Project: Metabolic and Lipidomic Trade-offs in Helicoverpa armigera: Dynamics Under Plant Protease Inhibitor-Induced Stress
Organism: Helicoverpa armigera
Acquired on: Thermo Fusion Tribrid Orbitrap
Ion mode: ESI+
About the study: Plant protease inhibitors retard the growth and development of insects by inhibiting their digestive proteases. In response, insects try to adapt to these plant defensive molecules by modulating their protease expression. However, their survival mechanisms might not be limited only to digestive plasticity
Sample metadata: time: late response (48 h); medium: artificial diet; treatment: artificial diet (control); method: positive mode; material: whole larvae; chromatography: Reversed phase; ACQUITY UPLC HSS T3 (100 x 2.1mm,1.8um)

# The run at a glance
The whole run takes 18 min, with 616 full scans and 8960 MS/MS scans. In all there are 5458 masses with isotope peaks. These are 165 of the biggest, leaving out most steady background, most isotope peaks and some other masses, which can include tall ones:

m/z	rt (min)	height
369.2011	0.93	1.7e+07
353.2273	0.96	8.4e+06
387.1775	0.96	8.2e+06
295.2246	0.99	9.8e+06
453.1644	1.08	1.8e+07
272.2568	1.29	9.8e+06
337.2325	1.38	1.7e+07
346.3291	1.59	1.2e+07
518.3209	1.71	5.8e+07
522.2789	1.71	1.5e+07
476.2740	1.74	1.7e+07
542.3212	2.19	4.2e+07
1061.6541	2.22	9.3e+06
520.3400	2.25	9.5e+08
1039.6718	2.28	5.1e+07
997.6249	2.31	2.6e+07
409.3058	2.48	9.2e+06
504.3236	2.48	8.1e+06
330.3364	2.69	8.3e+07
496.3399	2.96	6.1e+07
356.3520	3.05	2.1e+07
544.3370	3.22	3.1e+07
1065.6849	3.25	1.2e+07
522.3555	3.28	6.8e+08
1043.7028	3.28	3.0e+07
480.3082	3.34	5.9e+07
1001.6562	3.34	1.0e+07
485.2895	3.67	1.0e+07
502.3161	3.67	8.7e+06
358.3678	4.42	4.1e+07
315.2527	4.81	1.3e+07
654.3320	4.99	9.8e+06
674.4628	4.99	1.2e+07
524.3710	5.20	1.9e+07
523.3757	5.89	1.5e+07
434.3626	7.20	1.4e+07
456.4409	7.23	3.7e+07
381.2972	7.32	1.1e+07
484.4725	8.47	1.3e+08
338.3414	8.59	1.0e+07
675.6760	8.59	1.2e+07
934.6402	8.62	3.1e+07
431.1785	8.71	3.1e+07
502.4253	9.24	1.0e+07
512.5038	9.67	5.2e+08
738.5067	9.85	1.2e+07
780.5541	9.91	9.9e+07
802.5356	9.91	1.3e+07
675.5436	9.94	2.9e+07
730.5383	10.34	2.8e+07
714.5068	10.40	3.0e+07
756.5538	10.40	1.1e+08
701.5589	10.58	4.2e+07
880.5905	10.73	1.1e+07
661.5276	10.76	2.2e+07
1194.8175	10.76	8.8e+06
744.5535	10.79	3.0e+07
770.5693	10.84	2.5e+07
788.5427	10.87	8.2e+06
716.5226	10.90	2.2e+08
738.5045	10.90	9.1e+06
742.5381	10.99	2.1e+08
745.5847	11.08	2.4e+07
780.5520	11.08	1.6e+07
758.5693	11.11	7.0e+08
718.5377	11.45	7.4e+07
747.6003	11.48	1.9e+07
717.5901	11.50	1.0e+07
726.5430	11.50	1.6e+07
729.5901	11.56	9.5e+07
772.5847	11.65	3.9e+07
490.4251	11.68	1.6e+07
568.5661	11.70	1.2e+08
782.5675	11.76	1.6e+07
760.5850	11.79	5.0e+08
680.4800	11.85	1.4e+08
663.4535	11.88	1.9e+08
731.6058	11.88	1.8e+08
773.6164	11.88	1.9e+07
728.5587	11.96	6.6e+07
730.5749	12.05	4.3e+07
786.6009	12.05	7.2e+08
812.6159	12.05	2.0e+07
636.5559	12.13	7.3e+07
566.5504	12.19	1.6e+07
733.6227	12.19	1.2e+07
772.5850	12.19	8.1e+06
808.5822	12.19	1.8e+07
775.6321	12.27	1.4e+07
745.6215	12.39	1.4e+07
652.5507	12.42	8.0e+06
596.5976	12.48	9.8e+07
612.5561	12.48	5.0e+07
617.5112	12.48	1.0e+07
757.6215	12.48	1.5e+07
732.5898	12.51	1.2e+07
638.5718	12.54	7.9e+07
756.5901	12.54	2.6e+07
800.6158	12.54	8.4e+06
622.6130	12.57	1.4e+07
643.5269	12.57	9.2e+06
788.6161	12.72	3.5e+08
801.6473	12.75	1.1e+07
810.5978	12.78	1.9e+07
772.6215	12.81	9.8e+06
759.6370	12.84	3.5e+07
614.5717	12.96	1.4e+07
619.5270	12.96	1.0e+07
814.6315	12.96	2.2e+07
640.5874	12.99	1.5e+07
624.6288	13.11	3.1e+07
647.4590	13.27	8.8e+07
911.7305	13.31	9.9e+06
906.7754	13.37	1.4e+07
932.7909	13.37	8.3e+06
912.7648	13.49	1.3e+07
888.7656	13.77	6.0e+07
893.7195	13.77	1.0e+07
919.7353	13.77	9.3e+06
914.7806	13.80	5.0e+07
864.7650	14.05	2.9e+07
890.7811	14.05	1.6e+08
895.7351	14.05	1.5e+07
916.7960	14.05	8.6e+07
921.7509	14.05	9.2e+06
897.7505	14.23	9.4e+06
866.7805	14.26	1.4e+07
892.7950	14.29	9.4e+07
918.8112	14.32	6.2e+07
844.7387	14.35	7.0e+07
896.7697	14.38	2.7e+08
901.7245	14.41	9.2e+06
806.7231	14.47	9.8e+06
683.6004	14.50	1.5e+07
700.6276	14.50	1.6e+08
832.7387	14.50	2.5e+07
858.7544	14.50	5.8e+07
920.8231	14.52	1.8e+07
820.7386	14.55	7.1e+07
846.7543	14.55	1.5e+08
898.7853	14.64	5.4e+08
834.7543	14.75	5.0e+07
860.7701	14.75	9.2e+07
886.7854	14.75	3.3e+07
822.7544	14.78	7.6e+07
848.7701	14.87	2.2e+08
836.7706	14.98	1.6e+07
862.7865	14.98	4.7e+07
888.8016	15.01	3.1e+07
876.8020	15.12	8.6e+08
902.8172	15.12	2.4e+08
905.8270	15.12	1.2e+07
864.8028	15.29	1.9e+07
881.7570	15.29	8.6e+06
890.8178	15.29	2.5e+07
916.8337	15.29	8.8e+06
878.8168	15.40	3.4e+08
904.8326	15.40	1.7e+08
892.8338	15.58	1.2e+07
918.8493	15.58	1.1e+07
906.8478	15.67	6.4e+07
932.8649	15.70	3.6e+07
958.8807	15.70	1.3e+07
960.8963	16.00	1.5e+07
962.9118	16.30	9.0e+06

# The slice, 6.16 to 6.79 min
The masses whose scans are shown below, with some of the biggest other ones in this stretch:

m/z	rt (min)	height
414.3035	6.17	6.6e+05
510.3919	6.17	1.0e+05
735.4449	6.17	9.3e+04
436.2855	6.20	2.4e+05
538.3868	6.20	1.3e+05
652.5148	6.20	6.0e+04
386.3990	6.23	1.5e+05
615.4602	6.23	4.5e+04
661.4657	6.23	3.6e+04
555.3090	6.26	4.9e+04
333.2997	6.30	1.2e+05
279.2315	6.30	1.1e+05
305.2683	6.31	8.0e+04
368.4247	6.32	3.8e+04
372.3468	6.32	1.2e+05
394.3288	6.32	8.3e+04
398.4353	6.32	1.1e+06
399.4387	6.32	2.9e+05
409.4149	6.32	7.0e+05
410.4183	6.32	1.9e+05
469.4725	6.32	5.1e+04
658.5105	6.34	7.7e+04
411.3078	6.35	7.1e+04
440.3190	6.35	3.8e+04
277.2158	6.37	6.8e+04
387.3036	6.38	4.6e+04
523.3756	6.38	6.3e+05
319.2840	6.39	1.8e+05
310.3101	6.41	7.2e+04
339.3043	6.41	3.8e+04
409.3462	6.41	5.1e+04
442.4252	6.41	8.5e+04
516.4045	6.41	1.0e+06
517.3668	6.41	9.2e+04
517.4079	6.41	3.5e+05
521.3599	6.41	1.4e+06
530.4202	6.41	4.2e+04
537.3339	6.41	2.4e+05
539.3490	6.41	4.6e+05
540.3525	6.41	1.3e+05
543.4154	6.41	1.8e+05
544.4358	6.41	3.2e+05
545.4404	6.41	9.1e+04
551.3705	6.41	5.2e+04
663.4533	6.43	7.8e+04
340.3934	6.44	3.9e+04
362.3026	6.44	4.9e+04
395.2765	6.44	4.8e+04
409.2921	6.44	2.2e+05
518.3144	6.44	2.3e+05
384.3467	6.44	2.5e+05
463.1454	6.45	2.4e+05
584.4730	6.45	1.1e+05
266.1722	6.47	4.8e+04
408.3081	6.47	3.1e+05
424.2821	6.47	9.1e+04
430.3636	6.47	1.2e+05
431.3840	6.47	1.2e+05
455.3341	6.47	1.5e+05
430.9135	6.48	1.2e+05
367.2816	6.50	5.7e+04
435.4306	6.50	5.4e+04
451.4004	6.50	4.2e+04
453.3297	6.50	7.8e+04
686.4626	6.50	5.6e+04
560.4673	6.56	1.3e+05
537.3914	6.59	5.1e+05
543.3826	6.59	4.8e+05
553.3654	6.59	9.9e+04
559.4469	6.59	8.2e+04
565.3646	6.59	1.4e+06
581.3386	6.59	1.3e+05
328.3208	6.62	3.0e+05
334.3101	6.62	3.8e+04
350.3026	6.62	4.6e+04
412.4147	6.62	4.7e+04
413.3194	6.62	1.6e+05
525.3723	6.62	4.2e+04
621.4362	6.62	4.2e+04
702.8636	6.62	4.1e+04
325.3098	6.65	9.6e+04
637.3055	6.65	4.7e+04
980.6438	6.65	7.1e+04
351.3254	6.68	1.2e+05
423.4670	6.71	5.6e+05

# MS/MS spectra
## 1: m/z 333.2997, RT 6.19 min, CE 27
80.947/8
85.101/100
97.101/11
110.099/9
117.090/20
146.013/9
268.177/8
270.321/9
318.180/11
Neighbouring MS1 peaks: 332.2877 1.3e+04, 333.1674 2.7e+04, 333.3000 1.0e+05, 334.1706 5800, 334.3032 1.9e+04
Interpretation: C19H41O4+; most likely C19H40O4 as [M+H]+. No structure assigned. Estimated probability 0.75.
Peaks: 117.090 = C6H13O2+; 97.101 = C7H13+; 85.101 = C6H13+
Chance of each structure for C19H40O4 [M+H]+: 7% 1-[1-(1-decoxypropan-2-yloxy)propan-2-yloxy]propan-2-ol, CCCCCCCCCCOCC(C)OCC(C)OCC(C)O; 3% 2-[2-(2-tridecoxyethoxy)ethoxy]ethanol, CCCCCCCCCCCCCOCCOCCOCCO; 90% other

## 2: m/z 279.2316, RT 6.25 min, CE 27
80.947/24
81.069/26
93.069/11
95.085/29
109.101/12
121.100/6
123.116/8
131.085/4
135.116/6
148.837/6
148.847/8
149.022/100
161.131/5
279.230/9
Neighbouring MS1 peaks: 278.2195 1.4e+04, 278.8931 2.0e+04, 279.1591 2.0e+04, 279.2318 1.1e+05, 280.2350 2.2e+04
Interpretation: The ion is C18H31O2+. Possibly formed in the source. Some main peaks are unassigned, so the spectrum may be mixed.

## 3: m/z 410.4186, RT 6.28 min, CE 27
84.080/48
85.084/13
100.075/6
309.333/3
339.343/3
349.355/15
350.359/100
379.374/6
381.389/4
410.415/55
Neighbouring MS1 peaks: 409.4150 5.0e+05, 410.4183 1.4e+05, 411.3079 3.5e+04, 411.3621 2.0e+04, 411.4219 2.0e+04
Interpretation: The ion is C26H53N2O+. What was isolated is the M+1 isotope of that ion.

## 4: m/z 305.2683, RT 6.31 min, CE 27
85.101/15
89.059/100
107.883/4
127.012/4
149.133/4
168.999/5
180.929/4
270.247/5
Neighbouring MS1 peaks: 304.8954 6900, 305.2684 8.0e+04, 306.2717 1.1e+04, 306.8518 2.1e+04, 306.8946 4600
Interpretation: [M+H]+ of C17H36O4; a weak lead is 2-[2-(2-undecoxyethoxy)ethoxy]ethanol, CCCCCCCCCCCOCCOCCOCCO or something close to it. Estimated probability 0.51. Likely class: Organooxygen compounds.
Peaks: 85.101 = C6H13+
Chance of each structure for C17H36O4 [M+H]+: 36% 2-[2-(2-undecoxyethoxy)ethoxy]ethanol, CCCCCCCCCCCOCCOCCOCCO; 4% 2-[2-[2-(8-methyldecoxy)ethoxy]ethoxy]ethanol, CCC(C)CCCCCCCOCCOCCOCCO; 60% other

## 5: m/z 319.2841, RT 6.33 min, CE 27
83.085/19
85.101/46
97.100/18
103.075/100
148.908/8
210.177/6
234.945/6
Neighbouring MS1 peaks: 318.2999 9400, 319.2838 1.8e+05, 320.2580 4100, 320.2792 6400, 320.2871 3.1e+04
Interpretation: C18H39O4+; most likely C18H38O4 as [M+H]+. No structure assigned. Estimated probability 0.95.
Peaks: 103.075 = C5H11O2+; 97.100 = C7H13+; 85.101 = C6H13+; 83.085 = C6H11+
Chance of each structure for C18H38O4 [M+H]+: 11% 1-[2-[2-(2-methoxyethoxy)ethoxy]ethoxy]undecane, CCCCCCCCCCCOCCOCCOCCOC; 89% other

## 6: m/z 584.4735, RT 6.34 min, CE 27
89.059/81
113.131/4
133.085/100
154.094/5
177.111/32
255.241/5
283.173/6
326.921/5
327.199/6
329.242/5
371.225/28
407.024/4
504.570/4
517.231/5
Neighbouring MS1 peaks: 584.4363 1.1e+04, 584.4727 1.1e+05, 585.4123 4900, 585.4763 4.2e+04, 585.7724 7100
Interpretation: [M+NH4]+ of C30H62O9; a weak lead is CCCCCCCCCCCCCCOCCOCCOCCOCCOCCOCCOCCOCCO or something close to it. Estimated probability 0.59. Likely class: Organooxygen compounds.
Peaks: 371.225 = C16H35O9+; 327.199 = C14H31O8+; 283.173 = C12H27O7+; 177.111 = C8H17O4+; 133.085 = C6H13O3+; 113.131 = C8H17+; 89.059 = C4H9O2+

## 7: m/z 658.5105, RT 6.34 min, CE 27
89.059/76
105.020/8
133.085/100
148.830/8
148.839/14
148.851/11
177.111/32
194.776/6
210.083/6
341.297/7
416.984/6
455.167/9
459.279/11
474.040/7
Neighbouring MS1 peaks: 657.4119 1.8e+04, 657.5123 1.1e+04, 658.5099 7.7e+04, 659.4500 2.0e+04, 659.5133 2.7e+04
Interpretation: Tentative composition C33H72NO11+. The call may need more than this one scan. Estimated probability 0.77.
Peaks: 459.279 = C20H43O11+ loss of C13H29N; 177.111 = C8H17O4+; 133.085 = C6H13O3+; 89.059 = C4H9O2+
Chance of each structure for C33H68O11 [M+NH4]+: 16% C13-Alcohol-10-ethoxylate, CCCCCCCCCCCCCOCCOCCOCCOCCOCCOCCOCCOCCOCCOCCO; 84% other

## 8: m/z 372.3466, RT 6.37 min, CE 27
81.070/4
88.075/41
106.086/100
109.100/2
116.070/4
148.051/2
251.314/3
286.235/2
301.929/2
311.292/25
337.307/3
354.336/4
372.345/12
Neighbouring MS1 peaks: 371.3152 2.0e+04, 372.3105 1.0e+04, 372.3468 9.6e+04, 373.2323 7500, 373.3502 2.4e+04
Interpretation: Likely N,N-bis(2-hydroxyethyl)octadecanamide, CCCCCCCCCCCCCCCCCC(=O)N(CCO)CCO or a close isomer (C22H45NO3, [M+H]+). Estimated probability 0.77.
Peaks: 372.345 = C22H46NO3+ (precursor); 311.292 = C20H39O2+ loss of C2H7NO; 116.070 = C5H10NO2+; 106.086 = C4H12NO2+; 88.075 = C4H10NO+

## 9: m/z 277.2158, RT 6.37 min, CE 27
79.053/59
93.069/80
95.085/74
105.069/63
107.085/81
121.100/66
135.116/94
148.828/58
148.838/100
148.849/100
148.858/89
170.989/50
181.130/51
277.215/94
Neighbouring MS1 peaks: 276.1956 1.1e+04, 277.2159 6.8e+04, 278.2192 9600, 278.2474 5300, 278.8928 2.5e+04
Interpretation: Tentative composition C18H29O2+. Possibly formed in the source. Estimated probability 0.77.
Peaks: 277.215 = C18H29O2+ (precursor); 135.116 = C10H15+ loss of C8H14O2; 121.100 = C9H13+ loss of C9H16O2; 107.085 = C8H11+ loss of C10H18O2; 105.069 = C8H9+ loss of C10H20O2; 95.085 = C7H11+ loss of C11H18O2; 93.069 = C7H9+ loss of C11H20O2; 79.053 = C6H7+ loss of C12H22O2

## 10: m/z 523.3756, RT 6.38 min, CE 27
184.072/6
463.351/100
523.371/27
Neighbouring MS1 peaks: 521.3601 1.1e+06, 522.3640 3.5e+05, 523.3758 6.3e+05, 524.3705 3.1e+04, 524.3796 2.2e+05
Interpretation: C32H52NaO4+; most likely C32H52O4 as [M+Na]+. No structure assigned. Estimated probability 0.94.
Peaks: 523.371 = C32H52NaO4+ (precursor); 463.351 = C30H48NaO2+ loss of C2H4O2

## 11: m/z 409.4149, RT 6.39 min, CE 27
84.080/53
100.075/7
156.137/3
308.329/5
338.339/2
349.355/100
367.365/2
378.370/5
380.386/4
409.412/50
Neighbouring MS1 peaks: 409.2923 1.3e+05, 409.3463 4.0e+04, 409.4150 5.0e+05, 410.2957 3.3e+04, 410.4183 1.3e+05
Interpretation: The ion is C26H53N2O+. Estimated probability 0.95.
Peaks: 409.412 = C26H53N2O+ (precursor); 380.386 = C25H50NO+ loss of CH3N; 378.370 = C25H48NO+ loss of CH5N; 349.355 = C23H45N2+ loss of C3H8O; 308.329 = C21H42N+ loss of C5H11NO; 100.075 = C5H10NO+; 84.080 = C5H10N+

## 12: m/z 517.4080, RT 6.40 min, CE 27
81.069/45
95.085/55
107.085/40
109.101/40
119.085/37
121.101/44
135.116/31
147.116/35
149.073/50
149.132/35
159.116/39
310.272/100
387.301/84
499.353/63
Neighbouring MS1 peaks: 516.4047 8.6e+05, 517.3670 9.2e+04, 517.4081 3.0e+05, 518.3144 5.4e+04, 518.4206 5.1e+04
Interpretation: The ion is C32H54NO4+. What was isolated is the M+1 isotope of that ion. Estimated probability 0.97.

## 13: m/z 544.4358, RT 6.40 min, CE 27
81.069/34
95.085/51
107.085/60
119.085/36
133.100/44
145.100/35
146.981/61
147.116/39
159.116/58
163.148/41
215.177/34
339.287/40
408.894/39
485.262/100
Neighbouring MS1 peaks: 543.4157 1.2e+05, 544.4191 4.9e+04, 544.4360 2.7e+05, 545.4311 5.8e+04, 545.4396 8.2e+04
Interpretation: Tentative composition C34H58NO4+. Estimated probability 0.71.
Peaks: 339.287 = C21H39O3+; 163.148 = C12H19+; 159.116 = C12H15+; 147.116 = C11H15+; 145.100 = C11H13+; 133.100 = C10H13+; 119.085 = C9H11+; 107.085 = C8H11+; 95.085 = C7H11+; 81.069 = C6H9+
Chance of each structure for C34H54O4 [M+NH4]+: 32% Betulin diacetate, C=C(C)C1CCC2(COC(C)=O)CCC3(C)C(CCC4C5(C)CCC(OC(C)=O)C(C)(C)C5CCC43C)C12; 5% C=C(C)C1CCC2(C)CCC3(C)C(CCC4C5(C)CCC(OC(C)=O)C(C)(COC(C)=O)C5CCC43C)C12; 63% other

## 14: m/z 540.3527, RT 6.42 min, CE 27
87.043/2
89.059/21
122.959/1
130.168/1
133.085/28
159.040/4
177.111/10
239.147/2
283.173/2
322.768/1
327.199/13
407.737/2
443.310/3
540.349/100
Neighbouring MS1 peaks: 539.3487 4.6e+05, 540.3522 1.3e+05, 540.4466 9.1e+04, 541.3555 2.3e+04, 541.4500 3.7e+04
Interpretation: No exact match. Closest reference: 3-hydroxyoctadecanoyl glutamic acid, CCCCCCCCCCCCCCCC(O)CC(=O)NC(CCC(=O)O)C(=O)O ([M+Na]+ 452.2983), shifted by +88.0524 (+C4H8O2). (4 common, 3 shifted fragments) So [M+Na]+ of C27H51NO8. The link is tentative.
Peaks: 540.349 = C27H51NNaO8+ (precursor); 327.199 = C14H31O8+; 283.173 = C12H27O7+; 239.147 = C10H23O6+; 87.043 = C4H7O2+

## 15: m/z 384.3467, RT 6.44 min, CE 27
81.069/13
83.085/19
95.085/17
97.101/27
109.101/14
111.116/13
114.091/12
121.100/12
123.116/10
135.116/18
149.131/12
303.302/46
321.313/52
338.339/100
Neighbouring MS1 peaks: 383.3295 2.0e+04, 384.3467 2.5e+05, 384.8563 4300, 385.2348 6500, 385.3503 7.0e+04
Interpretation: C23H46NO3+; most likely C23H45NO3 as [M+H]+. No structure assigned. Estimated probability 0.93.
Peaks: 338.339 = C22H44NO+ loss of CH2O2; 321.313 = C22H41O+ loss of CH5NO2; 303.302 = C22H39+; 149.131 = C11H17+; 135.116 = C10H15+; 123.116 = C9H15+; 121.100 = C9H13+; 114.091 = C6H12NO+; 111.116 = C8H15+; 109.101 = C8H13+; 97.101 = C7H13+; 95.085 = C7H11+; 83.085 = C6H11+; 81.069 = C6H9+
Chance of each structure for C23H45NO3 [M+H]+: 13% 23-amino-23-oxotricosanoic acid, NC(=O)CCCCCCCCCCCCCCCCCCCCCC(=O)O; 87% other

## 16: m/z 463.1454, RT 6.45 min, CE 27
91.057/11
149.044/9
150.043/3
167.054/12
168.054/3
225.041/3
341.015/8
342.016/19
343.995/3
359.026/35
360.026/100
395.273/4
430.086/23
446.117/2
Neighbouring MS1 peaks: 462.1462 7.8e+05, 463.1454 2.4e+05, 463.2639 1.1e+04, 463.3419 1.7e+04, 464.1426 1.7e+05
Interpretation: Reads as siloxane background ion. A better scan would help confirm this. Estimated probability 0.93.

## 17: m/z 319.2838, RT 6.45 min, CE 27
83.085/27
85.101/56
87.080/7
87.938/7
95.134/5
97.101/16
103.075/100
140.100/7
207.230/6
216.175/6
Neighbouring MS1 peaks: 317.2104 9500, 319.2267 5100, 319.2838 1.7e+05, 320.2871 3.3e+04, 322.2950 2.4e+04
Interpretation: C18H39O4+; most likely C18H38O4 as [M+H]+. No structure assigned. Estimated probability 0.94. Likely class: Organooxygen compounds.
Peaks: 103.075 = C5H11O2+; 97.101 = C7H13+; 87.080 = C5H11O+; 85.101 = C6H13+; 83.085 = C6H11+
Chance of each structure for C18H38O4 [M+H]+: 11% 1-[2-[2-(2-methoxyethoxy)ethoxy]ethoxy]undecane, CCCCCCCCCCCOCCOCCOCCOC; 89% other

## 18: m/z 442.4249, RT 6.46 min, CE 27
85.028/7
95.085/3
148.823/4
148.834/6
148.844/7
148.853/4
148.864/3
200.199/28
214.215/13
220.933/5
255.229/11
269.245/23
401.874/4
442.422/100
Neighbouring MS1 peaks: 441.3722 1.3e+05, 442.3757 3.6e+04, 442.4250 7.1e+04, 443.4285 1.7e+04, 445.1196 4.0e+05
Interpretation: Formula candidates: C27H56NO3+ 0.83. The first would be C27H55NO3 as [M+H]+. Assuming C27H56NO3+: assigned ions: 269.245 C17H33O2+, 255.229 C16H31O2+, 214.215 C13H28NO+, 200.199 C12H26NO+, 95.085 C7H11+, 85.028 C4H5O2+.

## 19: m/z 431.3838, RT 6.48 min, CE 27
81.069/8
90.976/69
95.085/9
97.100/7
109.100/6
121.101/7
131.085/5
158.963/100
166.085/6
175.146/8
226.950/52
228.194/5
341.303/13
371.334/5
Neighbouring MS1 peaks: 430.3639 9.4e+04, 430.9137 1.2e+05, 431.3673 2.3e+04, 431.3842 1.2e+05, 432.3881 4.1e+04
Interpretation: By mass alone: 131.085 C10H11+, 121.101 C9H13+, 109.100 C8H13+, 97.100 C7H13+, 95.085 C7H11+, 81.069 C6H9+. The spectrum may be mixed.

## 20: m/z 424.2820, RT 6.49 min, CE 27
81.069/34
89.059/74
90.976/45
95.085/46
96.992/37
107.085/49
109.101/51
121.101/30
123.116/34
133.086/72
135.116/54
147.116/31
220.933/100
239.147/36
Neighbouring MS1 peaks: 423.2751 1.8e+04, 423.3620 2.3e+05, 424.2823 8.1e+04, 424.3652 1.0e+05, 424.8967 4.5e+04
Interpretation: By mass alone: 147.116 C11H15+, 135.116 C10H15+, 133.086 C6H13O3+, 123.116 C9H15+, 121.101 C9H13+, 109.101 C8H13+, 107.085 C8H11+, 95.085 C7H11+, 89.059 C4H9O2+, 81.069 C6H9+. Often a marker: 133.086 (polyethylene glycol unit), 89.059 (polyethylene glycol unit); isomers are possible. The spectrum may be mixed.

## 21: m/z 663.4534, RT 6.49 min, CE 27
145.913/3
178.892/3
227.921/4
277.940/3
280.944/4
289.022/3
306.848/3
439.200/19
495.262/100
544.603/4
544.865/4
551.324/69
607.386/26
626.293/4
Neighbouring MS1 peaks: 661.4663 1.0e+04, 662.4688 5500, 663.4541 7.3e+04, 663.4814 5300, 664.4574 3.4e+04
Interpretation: Likely Tris(2,4-di-tert-butylphenyl)phosphate, CC(C)(C)c1ccc(OP(=O)(Oc2ccc(C(C)(C)C)cc2C(C)(C)C)Oc2ccc(C(C)(C)C)cc2C(C)(C)C)c(C(C)(C)C)c1 or a close isomer (C42H63O4P, [M+H]+). Estimated probability 0.74.
Peaks: 607.386 = C38H56O4P+ loss of C4H8; 551.324 = C34H48O4P+ loss of C8H16; 495.262 = C30H40O4P+ loss of C12H24; 439.200 = C26H32O4P+
Chance of each structure for C42H63O4P [M+H]+: 39% Tris(2,4-di-tert-butylphenyl)phosphate, CC(C)(C)c1ccc(OP(=O)(Oc2ccc(C(C)(C)C)cc2C(C)(C)C)Oc2ccc(C(C)(C)C)cc2C(C)(C)C)c(C(C)(C)C)c1; 4% tris(3,5-ditert-butylphenyl) phosphate, CC(C)(C)c1cc(OP(=O)(Oc2cc(C(C)(C)C)cc(C(C)(C)C)c2)Oc2cc(C(C)(C)C)cc(C(C)(C)C)c2)cc(C(C)(C)C)c1; 57% other

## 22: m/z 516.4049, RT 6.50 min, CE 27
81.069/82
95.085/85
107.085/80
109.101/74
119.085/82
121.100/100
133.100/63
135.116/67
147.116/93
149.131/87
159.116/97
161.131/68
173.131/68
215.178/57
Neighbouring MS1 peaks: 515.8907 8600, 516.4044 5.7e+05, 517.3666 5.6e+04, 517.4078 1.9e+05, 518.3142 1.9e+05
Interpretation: C32H54NO4+; most likely C32H50O4 as [M+NH4]+. No structure assigned. Estimated probability 0.92.
Peaks: 215.178 = C16H23+; 173.131 = C13H17+; 161.131 = C12H17+; 159.116 = C12H15+; 149.131 = C11H17+; 147.116 = C11H15+; 135.116 = C10H15+; 133.100 = C10H13+; 121.100 = C9H13+; 119.085 = C9H11+; 109.101 = C8H13+; 107.085 = C8H11+; 95.085 = C7H11+; 81.069 = C6H9+

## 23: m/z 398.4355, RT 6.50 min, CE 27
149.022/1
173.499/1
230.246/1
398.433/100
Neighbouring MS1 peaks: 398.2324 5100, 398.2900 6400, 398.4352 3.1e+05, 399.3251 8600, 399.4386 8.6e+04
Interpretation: Tentative composition C26H56NO+.

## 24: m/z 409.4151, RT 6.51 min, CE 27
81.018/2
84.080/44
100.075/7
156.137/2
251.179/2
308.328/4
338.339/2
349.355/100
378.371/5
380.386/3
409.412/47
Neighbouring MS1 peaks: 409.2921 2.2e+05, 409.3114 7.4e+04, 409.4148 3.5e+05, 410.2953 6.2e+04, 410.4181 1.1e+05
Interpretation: The ion is C26H53N2O+. Estimated probability 0.95.
Peaks: 409.412 = C26H53N2O+ (precursor); 378.371 = C25H48NO+ loss of CH5N; 349.355 = C23H45N2+ loss of C3H8O; 100.075 = C5H10NO+; 84.080 = C5H10N+

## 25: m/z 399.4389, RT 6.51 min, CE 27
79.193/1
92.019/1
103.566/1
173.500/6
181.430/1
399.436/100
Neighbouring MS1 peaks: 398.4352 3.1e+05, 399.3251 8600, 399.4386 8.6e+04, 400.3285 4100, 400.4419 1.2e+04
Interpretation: Tentative composition C26H56NO+. What was isolated is the M+1 isotope of that ion.

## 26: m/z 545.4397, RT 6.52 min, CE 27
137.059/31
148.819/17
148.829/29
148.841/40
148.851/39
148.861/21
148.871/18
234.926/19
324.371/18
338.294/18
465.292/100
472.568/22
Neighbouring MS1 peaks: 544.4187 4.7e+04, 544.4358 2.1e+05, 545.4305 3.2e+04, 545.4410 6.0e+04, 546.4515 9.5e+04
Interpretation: Tentative composition C34H58NO4+. What was isolated is the M+1 isotope of that ion. The spectrum may be mixed.

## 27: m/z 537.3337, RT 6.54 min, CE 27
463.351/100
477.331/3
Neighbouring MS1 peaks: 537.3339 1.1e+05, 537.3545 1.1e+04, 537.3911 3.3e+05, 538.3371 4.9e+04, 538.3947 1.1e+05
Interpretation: Comes out with scan 22, and the two masses fit one molecule, C32H50O4, as [M+NH4]+ there and [M+K]+ here. The ion is then C32H50KO4+.

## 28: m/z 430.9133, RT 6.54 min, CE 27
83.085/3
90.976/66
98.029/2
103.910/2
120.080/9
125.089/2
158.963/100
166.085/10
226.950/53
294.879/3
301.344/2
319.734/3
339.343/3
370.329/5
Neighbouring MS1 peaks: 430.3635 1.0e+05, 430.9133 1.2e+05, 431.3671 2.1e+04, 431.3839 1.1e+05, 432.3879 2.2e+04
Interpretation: Reads as salt cluster ion. Estimated probability 0.84. The spectrum may be mixed.

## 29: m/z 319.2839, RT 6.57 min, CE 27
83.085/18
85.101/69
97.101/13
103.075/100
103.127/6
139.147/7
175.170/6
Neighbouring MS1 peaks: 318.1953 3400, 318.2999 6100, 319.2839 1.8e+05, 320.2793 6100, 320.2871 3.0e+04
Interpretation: C18H39O4+; most likely C18H38O4 as [M+H]+. No structure assigned. Estimated probability 0.95. Likely class: Organooxygen compounds.
Peaks: 139.147 = C10H19+; 103.075 = C5H11O2+; 97.101 = C7H13+; 85.101 = C6H13+; 83.085 = C6H11+
Chance of each structure for C18H38O4 [M+H]+: 11% 1-[2-[2-(2-methoxyethoxy)ethoxy]ethoxy]undecane, CCCCCCCCCCCOCCOCCOCCOC; 89% other

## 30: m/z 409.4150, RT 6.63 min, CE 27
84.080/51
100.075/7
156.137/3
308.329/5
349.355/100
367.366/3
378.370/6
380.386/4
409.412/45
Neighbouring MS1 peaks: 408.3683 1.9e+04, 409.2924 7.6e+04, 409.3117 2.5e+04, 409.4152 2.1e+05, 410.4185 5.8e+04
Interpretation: The ion is C26H53N2O+. Estimated probability 0.95.
Peaks: 409.412 = C26H53N2O+ (precursor); 380.386 = C25H50NO+ loss of CH3N; 378.370 = C25H48NO+ loss of CH5N; 349.355 = C23H45N2+ loss of C3H8O; 308.329 = C21H42N+ loss of C5H11NO; 100.075 = C5H10NO+; 84.080 = C5H10N+

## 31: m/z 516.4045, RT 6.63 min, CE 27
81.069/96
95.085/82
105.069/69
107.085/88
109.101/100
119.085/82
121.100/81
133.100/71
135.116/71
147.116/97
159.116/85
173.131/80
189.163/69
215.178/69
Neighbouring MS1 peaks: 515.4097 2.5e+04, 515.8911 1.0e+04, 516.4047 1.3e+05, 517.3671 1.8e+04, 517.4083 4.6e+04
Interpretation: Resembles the [M+NH4]+ spectrum of Alisol B 23-acetate (CC(=O)OC(CC(C)C1=C2CC(O)C3C4(C)CCC(=O)C(C)(C)C4CCC3(C)C2(C)CC1)C1OC1(C)C, m/z 532.3997); the precursor differs by -O. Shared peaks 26, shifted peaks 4. That gives C32H50O4 ([M+NH4]+). The scaffold is a hypothesis.
Peaks: 215.178 = C16H23+; 189.163 = C14H21+; 173.131 = C13H17+; 159.116 = C12H15+; 147.116 = C11H15+; 135.116 = C10H15+; 133.100 = C10H13+; 121.100 = C9H13+; 119.085 = C9H11+; 109.101 = C8H13+; 107.085 = C8H11+; 105.069 = C8H9+; 95.085 = C7H11+; 81.069 = C6H9+

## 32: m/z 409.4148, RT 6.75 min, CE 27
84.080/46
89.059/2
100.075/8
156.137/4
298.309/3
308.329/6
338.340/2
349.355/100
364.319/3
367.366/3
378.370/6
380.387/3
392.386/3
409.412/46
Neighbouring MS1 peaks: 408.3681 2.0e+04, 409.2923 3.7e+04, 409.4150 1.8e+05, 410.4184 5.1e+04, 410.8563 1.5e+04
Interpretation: The ion is C26H53N2O+. Estimated probability 0.95.
Peaks: 409.412 = C26H53N2O+ (precursor); 378.370 = C25H48NO+ loss of CH5N; 349.355 = C23H45N2+ loss of C3H8O; 308.329 = C21H42N+ loss of C5H11NO; 156.137 = C9H18NO+; 100.075 = C5H10NO+; 84.080 = C5H10N+

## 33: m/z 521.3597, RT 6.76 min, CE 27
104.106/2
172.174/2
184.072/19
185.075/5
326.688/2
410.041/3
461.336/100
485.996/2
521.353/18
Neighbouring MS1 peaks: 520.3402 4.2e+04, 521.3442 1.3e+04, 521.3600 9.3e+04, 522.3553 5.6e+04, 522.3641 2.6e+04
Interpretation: This mass peaks at the same time as that of scan 22, and the two masses fit one molecule, C32H50O4, as [M+NH4]+ there and [M+Na]+ here. The ion is then C32H50NaO4+.
Peaks: 521.353 = C32H50NaO4+ (precursor); 461.336 = C30H46NaO2+ loss of C2H4O2

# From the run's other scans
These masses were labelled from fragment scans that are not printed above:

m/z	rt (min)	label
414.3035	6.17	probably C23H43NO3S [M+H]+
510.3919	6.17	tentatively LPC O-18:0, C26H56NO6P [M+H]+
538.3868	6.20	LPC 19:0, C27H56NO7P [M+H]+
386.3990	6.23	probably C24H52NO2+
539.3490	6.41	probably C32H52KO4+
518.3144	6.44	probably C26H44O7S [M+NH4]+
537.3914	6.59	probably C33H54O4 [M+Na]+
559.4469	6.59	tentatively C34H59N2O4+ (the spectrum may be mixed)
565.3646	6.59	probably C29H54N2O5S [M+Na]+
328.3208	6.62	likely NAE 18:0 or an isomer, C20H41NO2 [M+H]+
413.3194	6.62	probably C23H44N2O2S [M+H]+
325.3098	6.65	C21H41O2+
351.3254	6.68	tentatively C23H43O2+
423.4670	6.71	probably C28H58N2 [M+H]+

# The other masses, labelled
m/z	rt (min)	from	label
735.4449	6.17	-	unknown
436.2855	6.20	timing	probably [M+Na]+ of the molecule that gives 414.3035 (C23H43NO3S)
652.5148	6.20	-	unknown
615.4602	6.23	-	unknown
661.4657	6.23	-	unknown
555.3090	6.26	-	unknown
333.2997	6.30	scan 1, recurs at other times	probably C19H40O4 [M+H]+ (perhaps background, or a peak's tail)
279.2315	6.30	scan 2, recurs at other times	probably C18H31O2+ (the spectrum may be mixed) (perhaps background, or a peak's tail)
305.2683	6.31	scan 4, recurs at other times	tentatively 2-[2-(2-undecoxyethoxy)ethoxy]ethanol or an isomer, C17H36O4 [M+H]+, usually a lab contaminant (perhaps background, or a peak's tail)
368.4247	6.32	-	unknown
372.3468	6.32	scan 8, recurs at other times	likely N,N-bis(2-hydroxyethyl)octadecanamide or an isomer, C22H45NO3 [M+H]+, usually a lab contaminant (perhaps background, or a peak's tail)
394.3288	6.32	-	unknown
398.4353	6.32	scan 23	tentatively C26H56NO+
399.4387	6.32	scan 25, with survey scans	probably an isotope peak of 398.4353
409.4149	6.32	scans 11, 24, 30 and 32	C26H53N2O+
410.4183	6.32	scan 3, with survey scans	probably an isotope peak of 409.4149
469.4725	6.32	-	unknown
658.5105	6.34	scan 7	tentatively C33H72NO11+
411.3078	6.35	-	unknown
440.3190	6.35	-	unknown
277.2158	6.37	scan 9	tentatively C18H29O2+
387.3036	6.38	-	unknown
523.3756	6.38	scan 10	probably C32H52O4 [M+Na]+
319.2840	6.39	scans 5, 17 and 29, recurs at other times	probably C18H38O4 [M+H]+ (perhaps background, or a peak's tail)
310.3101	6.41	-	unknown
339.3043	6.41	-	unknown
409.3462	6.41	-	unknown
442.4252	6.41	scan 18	unknown
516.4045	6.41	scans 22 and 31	probably C32H50O4 [M+NH4]+
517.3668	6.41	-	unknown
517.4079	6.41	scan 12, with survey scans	probably an isotope peak of 516.4045
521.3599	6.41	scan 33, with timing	probably [M+Na]+ of the molecule that gives 516.4045 (C32H50O4)
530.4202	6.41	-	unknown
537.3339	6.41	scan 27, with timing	probably [M+K]+ of the molecule that gives 516.4045 (C32H50O4)
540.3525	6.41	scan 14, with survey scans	probably an isotope peak of 539.3490, and not the ion that its scan alone suggests
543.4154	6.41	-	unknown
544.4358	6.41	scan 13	tentatively C34H58NO4+
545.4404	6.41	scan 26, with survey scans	probably an isotope peak of 544.4358
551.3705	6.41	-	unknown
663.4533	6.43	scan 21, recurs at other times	likely Tris(2,4-di-tert-butylphenyl)phosphate or an isomer, C42H63O4P [M+H]+, usually a lab contaminant (perhaps background, or a peak's tail)
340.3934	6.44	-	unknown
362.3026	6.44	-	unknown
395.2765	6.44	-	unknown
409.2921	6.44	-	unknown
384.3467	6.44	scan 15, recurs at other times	probably C23H45NO3 [M+H]+ (perhaps background, or a peak's tail)
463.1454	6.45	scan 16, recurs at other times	probably a siloxane background ion (perhaps background, or a peak's tail)
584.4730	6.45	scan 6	tentatively CCCCCCCCCCCCCCOCCOCCOCCOCCOCCOCCOCCOCCO or an isomer, C30H62O9 [M+NH4]+, usually a lab contaminant
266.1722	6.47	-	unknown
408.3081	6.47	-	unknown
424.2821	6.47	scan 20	unknown
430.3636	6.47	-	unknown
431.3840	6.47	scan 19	unknown
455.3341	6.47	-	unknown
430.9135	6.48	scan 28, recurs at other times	probably a salt cluster ion (perhaps background, or a peak's tail)
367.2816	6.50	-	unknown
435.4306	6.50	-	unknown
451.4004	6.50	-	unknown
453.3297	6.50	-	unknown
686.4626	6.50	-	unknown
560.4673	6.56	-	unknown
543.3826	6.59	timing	probably [M+H]+ of the molecule that gives 565.3646 (C29H54N2O5S)
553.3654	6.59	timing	probably [M+K]+ of the molecule that gives 537.3914 (C33H54O4)
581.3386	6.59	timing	probably [M+K]+ of the molecule that gives 565.3646 (C29H54N2O5S)
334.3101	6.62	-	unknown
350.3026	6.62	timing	probably [M+Na]+ of the molecule that gives 328.3208 (likely NAE 18:0 or an isomer)
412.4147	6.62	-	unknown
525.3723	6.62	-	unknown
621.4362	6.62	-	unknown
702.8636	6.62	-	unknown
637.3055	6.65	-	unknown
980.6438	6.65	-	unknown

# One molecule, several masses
- At 6.17 min, 2 masses probably come from one molecule, C23H43NO3S: 414.3035 [M+H]+ and 436.2855 [M+Na]+.
- At 6.41 min, 3 masses probably come from one molecule, C32H50O4: 516.4045 [M+NH4]+, 521.3599 [M+Na]+ and 537.3339 [M+K]+.
- At 6.59 min, 3 masses probably come from one molecule, C29H54N2O5S: 565.3646 [M+Na]+, 543.3826 [M+H]+ and 581.3386 [M+K]+.
- At 6.59 min, 2 masses probably come from one molecule, C33H54O4: 537.3914 [M+Na]+ and 553.3654 [M+K]+.
- At 6.62 min, 2 masses probably come from one molecule, likely NAE 18:0 or an isomer (C20H41NO2): 328.3208 [M+H]+ and 350.3026 [M+Na]+.